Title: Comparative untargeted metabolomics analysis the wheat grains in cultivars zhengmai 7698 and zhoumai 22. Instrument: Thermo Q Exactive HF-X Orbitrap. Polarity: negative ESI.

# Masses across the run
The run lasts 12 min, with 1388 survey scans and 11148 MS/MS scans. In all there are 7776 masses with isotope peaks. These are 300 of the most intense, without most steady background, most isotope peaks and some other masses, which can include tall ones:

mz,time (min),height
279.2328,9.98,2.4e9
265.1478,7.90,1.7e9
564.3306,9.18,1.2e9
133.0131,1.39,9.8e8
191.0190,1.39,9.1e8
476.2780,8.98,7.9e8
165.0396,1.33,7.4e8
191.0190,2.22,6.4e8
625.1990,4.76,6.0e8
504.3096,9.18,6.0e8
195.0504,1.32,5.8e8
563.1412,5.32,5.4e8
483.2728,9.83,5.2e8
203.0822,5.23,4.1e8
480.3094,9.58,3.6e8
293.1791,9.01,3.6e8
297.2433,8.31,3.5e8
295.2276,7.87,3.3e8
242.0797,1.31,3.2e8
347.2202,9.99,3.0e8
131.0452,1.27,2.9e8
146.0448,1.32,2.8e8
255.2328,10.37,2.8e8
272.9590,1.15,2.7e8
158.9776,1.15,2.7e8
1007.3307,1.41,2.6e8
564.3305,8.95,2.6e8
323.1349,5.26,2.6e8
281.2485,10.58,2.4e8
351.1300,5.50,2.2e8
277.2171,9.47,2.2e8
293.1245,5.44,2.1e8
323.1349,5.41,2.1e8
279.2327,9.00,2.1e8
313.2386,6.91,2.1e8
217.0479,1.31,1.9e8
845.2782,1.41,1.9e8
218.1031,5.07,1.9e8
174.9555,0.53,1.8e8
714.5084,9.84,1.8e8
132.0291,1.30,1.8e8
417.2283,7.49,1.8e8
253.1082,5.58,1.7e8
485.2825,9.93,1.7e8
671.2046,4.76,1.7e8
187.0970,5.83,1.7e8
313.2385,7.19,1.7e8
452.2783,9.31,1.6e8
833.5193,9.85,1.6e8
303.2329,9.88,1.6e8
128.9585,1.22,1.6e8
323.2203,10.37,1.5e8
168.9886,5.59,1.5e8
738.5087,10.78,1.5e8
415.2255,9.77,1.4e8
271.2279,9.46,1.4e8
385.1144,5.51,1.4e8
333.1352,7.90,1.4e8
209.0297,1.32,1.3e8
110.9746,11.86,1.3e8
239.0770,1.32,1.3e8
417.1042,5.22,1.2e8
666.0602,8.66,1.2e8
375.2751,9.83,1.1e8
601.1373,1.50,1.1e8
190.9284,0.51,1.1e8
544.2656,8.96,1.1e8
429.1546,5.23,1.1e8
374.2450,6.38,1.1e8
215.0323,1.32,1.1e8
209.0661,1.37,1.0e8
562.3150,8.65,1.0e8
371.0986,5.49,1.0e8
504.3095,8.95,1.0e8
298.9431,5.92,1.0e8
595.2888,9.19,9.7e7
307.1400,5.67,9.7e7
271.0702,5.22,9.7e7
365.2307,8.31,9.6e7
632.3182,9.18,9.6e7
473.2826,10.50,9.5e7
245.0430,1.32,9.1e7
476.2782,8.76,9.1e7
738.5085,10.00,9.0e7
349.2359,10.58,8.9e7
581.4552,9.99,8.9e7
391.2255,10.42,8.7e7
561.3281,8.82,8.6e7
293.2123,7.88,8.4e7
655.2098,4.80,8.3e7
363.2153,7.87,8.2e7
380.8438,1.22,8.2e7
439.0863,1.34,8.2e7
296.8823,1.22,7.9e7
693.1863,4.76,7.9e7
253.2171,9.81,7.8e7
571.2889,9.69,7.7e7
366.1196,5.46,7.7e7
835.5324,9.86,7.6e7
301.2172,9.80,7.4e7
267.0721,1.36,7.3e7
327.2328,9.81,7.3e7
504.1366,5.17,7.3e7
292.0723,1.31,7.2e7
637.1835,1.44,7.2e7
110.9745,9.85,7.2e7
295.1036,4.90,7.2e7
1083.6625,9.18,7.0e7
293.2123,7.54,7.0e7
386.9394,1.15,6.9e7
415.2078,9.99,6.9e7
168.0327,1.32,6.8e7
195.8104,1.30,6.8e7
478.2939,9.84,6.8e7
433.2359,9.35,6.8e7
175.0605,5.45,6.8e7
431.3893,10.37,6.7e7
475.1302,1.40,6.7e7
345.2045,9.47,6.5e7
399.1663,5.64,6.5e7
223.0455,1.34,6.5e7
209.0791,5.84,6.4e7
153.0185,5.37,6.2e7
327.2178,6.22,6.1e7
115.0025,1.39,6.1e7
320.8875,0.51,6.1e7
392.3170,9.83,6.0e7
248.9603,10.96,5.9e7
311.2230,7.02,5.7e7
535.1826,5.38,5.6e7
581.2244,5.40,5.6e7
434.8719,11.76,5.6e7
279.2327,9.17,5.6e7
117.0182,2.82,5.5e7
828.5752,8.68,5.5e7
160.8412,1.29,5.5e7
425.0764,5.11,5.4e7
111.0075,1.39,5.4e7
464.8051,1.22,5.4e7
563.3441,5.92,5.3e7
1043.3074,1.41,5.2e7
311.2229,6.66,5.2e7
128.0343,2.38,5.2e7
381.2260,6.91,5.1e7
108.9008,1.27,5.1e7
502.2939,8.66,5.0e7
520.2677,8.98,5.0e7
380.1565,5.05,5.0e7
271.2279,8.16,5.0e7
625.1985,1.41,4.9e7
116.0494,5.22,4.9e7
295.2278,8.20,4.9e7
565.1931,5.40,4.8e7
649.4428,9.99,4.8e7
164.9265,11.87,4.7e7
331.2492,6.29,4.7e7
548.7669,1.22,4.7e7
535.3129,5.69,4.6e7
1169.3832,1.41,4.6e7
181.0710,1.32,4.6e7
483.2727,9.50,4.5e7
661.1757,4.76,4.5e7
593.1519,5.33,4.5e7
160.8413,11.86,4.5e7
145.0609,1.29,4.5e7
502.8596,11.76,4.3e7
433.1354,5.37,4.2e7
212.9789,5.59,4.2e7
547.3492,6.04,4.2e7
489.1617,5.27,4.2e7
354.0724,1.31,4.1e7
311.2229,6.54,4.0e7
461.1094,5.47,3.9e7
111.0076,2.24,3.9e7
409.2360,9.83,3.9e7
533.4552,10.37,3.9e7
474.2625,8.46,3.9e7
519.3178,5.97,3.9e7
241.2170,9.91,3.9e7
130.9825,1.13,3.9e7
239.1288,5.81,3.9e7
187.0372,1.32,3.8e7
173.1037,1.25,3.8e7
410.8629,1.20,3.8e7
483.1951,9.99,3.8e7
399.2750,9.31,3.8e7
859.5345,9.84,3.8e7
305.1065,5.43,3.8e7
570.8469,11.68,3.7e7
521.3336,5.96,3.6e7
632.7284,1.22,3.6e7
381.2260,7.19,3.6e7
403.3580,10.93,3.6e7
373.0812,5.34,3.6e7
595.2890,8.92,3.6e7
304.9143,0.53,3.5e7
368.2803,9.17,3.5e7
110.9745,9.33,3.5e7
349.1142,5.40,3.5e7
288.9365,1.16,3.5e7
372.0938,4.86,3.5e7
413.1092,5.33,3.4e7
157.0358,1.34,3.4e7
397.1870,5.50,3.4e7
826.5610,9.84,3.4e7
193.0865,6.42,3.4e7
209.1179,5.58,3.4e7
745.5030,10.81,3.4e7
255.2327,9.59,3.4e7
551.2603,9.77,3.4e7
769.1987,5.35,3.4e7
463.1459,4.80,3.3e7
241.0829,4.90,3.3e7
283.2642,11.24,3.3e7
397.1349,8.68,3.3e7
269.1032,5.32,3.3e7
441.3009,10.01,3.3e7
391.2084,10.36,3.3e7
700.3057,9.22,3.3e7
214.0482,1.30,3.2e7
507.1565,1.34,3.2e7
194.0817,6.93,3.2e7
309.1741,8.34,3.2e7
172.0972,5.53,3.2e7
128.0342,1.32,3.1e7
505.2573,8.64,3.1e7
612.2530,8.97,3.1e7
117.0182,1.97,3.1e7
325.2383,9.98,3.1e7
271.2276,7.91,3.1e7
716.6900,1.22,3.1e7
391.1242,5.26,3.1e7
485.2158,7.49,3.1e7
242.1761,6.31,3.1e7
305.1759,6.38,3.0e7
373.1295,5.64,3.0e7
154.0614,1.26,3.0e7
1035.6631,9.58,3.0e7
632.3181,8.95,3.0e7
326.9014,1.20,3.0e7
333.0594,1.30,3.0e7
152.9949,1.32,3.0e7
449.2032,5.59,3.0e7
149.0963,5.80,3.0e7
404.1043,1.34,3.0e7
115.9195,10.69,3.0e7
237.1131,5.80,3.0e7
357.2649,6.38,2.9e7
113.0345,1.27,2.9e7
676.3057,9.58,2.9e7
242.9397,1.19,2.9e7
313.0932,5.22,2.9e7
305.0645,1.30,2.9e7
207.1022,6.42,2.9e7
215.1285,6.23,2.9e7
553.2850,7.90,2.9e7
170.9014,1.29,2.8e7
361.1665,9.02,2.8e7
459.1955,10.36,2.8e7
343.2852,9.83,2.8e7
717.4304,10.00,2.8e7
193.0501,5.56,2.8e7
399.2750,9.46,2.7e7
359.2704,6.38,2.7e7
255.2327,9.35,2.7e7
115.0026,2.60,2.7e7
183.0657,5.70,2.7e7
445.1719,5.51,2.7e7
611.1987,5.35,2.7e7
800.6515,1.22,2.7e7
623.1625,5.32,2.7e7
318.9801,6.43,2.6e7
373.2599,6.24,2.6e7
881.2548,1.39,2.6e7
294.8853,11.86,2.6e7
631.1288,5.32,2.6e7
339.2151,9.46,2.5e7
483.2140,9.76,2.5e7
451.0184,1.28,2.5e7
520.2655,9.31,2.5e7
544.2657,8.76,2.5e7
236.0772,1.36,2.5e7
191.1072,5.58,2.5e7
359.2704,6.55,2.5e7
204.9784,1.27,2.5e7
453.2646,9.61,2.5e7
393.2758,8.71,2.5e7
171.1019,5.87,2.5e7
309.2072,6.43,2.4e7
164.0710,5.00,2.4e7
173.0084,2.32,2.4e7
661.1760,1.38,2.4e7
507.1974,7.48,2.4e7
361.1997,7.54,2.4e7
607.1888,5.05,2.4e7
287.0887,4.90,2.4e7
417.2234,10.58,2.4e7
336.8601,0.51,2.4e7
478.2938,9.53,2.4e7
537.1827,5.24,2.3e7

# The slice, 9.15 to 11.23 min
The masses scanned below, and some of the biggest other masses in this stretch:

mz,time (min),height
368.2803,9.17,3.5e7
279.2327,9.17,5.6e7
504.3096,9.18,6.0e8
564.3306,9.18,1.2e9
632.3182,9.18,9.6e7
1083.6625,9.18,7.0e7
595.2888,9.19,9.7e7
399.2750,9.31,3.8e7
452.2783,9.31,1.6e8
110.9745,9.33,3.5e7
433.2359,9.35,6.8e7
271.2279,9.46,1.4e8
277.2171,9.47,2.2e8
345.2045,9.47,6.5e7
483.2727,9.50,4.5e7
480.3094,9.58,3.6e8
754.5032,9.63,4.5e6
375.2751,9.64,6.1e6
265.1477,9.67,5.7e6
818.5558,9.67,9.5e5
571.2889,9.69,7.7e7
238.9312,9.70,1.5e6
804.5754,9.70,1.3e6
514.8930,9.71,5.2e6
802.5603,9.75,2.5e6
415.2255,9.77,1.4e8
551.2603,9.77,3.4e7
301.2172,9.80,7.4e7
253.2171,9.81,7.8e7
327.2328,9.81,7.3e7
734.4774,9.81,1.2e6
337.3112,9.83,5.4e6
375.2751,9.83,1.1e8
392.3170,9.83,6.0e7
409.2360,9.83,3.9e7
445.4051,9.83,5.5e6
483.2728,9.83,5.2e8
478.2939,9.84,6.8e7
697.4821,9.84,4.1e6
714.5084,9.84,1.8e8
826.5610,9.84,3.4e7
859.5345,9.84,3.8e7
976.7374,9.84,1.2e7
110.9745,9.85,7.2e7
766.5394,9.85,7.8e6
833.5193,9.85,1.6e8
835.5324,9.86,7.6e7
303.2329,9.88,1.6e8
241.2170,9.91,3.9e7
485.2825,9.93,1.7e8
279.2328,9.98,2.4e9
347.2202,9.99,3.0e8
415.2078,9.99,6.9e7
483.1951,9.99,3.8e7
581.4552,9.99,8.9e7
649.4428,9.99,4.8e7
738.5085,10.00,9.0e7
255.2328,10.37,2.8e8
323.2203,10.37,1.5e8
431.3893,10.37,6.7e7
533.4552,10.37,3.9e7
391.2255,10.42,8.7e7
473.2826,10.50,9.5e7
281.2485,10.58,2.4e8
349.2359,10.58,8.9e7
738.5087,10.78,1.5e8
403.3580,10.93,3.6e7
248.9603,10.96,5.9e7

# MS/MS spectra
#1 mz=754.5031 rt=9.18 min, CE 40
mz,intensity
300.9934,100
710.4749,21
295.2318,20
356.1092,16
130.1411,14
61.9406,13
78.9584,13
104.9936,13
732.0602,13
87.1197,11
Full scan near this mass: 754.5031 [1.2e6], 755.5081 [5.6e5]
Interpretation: Best ion formula, uncertain: C41H73NO9P-. A better scan would help confirm this.

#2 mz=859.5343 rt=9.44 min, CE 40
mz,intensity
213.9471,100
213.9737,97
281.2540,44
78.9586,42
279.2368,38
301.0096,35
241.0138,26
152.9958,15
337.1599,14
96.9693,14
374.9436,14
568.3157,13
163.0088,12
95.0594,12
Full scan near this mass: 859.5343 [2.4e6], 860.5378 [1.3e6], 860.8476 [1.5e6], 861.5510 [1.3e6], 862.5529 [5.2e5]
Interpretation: Best ion formula, uncertain: C45H80O13P-.

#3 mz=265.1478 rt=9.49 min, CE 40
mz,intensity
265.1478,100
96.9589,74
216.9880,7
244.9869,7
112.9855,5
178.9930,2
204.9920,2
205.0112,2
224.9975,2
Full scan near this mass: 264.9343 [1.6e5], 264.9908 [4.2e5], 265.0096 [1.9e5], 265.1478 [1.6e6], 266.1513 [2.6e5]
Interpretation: Ranked ion formulas (unconfirmed): C12H25O4S- 0.43.

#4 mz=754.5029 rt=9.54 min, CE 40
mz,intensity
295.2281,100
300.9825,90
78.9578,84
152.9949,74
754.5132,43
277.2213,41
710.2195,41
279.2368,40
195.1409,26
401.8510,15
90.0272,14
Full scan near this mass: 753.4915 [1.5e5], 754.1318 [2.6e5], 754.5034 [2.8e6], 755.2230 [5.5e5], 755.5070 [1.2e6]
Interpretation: Likely formula C41H74NO9P ([M-H]-, ion C41H73NO9P-).

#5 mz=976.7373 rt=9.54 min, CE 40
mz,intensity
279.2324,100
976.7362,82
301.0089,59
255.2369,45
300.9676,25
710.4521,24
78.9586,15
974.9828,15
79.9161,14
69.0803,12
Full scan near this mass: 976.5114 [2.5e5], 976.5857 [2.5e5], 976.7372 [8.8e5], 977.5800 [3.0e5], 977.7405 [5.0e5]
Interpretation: Likely formula C57H104NO9P ([M-H]-, ion C57H103NO9P-). A better scan would help confirm this. (p = 0.74).
Ranked candidates for C57H104NO9P [M-H]-:
CCCCCC=CCC=CCCCCCCCC(=O)NCCOP(=O)(O)OCC(COC(=O)CCCCCCCCCCCCCCC)OC(=O)CCCCCCCC=CCC=CCCCCC (19%)
CCCCCC=CCC=CCCCCCCCC(=O)NCCOP(=O)(O)OCC(COC(=O)CCCCCCCC=CCC=CCCCCC)OC(=O)CCCCCCCCCCCCCCC (14%)
CCCCCC=CCC=CCCCCCCCC(=O)OCC(COP(=O)(O)OCCNC(=O)CCCCCCCCCCCCCCC)OC(=O)CCCCCCCC=CCC=CCCCCC (5%)
other (62%)
Peaks:
78.9586 O3P-
301.0089 C11H10O8P-
976.7362 C57H103NO9P- precursor

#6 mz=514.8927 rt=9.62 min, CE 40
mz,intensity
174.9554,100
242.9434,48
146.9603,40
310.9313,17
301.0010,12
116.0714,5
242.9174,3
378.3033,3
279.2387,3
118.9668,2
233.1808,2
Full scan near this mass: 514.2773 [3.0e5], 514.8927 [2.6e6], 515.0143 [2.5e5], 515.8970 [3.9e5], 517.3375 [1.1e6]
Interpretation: Reads as inorganic or metal-containing ion. A better scan would help confirm this. (p = 0.78)

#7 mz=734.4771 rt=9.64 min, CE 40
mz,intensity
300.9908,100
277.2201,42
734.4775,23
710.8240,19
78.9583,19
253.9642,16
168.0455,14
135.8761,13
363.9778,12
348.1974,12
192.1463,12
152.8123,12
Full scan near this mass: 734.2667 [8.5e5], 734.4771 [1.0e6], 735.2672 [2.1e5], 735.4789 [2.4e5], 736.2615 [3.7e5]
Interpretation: Best ion formula, uncertain: C41H69NO8P-. A better scan would help confirm this.

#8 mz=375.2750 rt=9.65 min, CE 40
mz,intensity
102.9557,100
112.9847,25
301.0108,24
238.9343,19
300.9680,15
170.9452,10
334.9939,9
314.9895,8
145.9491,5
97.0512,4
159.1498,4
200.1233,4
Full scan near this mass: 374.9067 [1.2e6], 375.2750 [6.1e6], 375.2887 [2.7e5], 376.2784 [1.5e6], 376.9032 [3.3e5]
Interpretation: Best ion formula, uncertain: C20H39O6-. A better scan would help confirm this. Some main peaks are unassigned, so the spectrum may be mixed.

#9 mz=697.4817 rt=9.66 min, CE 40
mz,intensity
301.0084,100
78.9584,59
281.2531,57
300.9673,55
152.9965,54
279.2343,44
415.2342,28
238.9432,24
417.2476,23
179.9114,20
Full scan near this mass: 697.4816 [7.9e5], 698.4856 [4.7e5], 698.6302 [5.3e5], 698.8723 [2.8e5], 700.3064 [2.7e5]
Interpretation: The ion is C39H70O8P-.

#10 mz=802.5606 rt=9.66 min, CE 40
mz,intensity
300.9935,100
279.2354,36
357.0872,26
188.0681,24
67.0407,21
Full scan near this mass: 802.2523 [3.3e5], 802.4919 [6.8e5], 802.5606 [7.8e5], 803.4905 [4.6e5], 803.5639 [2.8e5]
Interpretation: The ion is C43H81NO10P-. The spectrum may be mixed.

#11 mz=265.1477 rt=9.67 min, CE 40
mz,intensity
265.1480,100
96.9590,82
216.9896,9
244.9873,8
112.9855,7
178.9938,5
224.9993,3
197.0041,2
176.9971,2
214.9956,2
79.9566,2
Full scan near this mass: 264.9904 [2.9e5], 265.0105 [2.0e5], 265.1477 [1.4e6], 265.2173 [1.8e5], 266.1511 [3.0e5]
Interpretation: Ranked ion formulas (unconfirmed): C12H25O4S- 0.51. If right, neutral C12H26O4S, [M-H]-.

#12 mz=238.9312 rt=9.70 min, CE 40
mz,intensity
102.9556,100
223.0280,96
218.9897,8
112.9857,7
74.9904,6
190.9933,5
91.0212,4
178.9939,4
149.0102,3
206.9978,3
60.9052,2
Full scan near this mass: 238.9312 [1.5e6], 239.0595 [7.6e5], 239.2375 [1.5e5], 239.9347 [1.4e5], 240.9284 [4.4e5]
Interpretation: Probably not a sample metabolite as such: salt cluster ion, C3H3O6ClNa3-. (p = 0.93)

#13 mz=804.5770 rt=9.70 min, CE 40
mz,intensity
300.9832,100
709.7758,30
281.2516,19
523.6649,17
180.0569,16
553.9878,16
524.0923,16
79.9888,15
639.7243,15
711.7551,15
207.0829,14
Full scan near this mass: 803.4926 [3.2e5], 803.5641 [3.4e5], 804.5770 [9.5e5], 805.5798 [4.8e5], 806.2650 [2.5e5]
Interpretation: The ion is C43H83NO10P-. Some main peaks are unassigned, so the spectrum may be mixed.

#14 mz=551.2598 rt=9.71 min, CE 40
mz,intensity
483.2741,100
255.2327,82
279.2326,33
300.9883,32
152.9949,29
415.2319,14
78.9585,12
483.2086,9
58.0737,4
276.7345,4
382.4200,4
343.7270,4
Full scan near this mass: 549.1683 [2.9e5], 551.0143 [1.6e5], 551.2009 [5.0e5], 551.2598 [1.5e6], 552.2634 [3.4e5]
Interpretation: Best ion formula, uncertain: C23H45NaO11P-. Another ion of the same compound would help confirm this.

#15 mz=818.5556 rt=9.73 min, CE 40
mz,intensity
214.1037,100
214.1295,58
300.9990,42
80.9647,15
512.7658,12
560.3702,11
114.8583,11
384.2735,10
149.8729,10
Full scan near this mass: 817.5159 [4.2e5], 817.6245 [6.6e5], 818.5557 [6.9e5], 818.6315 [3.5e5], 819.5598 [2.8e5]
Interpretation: Best ion formula, uncertain: C43H81NO11P-. Some main peaks are unassigned, so the spectrum may be mixed.

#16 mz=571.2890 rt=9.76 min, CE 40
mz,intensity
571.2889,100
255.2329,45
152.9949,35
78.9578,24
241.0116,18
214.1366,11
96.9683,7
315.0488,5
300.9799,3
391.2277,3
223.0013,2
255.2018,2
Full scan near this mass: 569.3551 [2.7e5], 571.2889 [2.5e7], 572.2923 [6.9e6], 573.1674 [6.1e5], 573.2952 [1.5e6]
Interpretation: Level 3: LPI 16:0 | C25H49O12P | [M-H]-.
Peaks:
78.9578 O3P-
96.9683 H2O4P-
152.9949 C3H6O5P-
571.2889 C25H48O12P- precursor

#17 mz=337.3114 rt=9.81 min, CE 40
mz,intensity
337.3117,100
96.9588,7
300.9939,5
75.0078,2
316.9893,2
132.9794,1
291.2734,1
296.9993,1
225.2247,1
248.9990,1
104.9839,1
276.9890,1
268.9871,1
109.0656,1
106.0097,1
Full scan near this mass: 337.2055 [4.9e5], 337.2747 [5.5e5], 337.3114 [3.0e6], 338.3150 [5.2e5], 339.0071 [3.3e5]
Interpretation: No confident match or formula.

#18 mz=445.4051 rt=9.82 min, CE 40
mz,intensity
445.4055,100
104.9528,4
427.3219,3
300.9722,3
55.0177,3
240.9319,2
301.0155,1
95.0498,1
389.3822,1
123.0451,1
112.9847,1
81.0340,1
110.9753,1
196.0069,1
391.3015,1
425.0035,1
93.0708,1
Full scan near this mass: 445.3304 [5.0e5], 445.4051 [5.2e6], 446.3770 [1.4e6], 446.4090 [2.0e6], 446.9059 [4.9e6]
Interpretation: Unknown.

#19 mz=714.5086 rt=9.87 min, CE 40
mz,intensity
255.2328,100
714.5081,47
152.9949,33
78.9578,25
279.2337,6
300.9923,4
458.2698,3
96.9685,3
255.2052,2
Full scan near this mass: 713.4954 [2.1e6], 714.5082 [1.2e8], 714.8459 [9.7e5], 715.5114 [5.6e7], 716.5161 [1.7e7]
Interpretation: The ion is C39H73NO8P-. A better scan would help confirm this.

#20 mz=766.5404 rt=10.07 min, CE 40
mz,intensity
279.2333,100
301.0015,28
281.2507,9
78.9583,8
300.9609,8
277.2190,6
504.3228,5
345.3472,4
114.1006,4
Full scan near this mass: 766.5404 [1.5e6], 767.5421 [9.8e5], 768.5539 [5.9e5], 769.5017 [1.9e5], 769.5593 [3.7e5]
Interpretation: The ion is C43H77NO8P-.

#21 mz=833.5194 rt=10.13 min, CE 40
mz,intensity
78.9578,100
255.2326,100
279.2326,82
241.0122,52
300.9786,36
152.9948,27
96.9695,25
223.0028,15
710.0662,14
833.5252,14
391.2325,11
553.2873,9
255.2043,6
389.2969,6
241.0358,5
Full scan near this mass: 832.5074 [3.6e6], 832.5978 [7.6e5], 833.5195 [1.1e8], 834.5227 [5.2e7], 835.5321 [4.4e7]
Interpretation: Likely formula C43H79O13P ([M-H]-, ion C43H78O13P-).

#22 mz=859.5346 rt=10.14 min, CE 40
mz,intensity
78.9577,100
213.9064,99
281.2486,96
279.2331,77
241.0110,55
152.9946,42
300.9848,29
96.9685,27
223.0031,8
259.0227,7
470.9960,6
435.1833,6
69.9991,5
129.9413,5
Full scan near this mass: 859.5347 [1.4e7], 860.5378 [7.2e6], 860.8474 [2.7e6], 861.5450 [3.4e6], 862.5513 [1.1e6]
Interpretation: Likely formula C45H81O13P ([M-H]-, ion C45H80O13P-).

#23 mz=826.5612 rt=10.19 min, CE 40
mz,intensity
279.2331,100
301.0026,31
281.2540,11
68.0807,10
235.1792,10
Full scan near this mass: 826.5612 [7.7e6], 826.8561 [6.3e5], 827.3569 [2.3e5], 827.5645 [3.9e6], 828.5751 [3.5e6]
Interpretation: The ion is C45H81NO10P-.

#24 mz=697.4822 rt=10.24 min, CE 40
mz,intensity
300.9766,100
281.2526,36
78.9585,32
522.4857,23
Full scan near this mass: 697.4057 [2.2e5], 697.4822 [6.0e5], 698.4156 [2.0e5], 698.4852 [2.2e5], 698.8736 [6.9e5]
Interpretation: Best ion formula, uncertain: C39H70O8P-. A better scan would help confirm this. Some main peaks are unassigned, so the spectrum may be mixed.

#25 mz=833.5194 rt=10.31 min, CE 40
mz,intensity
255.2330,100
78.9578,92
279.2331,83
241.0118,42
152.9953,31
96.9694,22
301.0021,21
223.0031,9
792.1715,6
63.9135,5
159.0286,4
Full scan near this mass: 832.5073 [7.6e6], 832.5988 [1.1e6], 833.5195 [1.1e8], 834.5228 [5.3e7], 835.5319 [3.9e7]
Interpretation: The ion is C43H78O13P-.

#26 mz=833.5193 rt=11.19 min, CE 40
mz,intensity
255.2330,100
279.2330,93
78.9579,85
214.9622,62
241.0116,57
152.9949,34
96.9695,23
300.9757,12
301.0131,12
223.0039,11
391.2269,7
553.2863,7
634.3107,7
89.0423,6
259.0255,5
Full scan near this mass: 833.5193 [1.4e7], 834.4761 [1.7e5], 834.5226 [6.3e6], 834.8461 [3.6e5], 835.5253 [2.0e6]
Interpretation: Best ion formula, uncertain: C43H78O13P-. A better scan would help confirm this.

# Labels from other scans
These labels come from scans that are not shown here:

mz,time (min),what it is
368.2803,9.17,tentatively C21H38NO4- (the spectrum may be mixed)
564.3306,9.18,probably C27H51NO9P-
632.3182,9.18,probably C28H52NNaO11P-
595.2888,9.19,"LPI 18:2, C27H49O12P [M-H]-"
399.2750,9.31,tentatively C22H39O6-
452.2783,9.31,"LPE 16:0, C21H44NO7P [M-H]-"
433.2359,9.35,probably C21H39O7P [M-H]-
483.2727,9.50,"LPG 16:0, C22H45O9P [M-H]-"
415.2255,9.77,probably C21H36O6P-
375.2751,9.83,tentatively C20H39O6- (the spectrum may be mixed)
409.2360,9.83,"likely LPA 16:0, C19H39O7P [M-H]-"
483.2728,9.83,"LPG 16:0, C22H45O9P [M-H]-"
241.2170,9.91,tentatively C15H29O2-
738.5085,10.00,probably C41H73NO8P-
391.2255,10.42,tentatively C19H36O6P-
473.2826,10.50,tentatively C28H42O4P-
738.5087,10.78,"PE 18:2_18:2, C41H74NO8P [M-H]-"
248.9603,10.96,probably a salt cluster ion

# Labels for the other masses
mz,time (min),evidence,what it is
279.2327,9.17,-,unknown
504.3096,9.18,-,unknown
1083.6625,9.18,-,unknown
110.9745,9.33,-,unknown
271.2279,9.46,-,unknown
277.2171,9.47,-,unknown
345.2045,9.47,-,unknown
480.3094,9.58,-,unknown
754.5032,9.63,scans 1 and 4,probably C41H74NO9P [M-H]-
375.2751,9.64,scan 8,tentatively C20H39O6- (the spectrum may be mixed)
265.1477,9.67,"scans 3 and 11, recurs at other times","unknown (perhaps background, or a peak's tail)"
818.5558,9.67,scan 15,tentatively C43H81NO11P- (the spectrum may be mixed)
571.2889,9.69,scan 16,"LPI 16:0, C25H49O12P [M-H]-"
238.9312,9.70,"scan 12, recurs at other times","probably a salt cluster ion (perhaps background, or a peak's tail)"
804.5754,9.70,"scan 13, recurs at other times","probably C43H83NO10P- (the spectrum may be mixed) (perhaps background, or a peak's tail)"
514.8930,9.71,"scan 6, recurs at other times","probably an inorganic or metal-containing ion (perhaps background, or a peak's tail)"
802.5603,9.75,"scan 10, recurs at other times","probably C43H81NO10P- (the spectrum may be mixed) (perhaps background, or a peak's tail)"
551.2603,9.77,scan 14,tentatively C23H45NaO11P-
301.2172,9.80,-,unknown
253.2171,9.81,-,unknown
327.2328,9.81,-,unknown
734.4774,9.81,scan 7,tentatively C41H69NO8P-
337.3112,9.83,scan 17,unknown
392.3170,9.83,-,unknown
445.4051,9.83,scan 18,unknown
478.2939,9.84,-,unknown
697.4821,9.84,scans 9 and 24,probably C39H70O8P-
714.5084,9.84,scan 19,probably C39H73NO8P-
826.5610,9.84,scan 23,probably C45H81NO10P-
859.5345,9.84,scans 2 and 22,probably C45H81O13P [M-H]-
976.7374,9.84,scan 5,probably C57H104NO9P [M-H]-
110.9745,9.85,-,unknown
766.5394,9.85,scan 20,probably C43H77NO8P-
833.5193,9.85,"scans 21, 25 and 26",probably C43H79O13P [M-H]-
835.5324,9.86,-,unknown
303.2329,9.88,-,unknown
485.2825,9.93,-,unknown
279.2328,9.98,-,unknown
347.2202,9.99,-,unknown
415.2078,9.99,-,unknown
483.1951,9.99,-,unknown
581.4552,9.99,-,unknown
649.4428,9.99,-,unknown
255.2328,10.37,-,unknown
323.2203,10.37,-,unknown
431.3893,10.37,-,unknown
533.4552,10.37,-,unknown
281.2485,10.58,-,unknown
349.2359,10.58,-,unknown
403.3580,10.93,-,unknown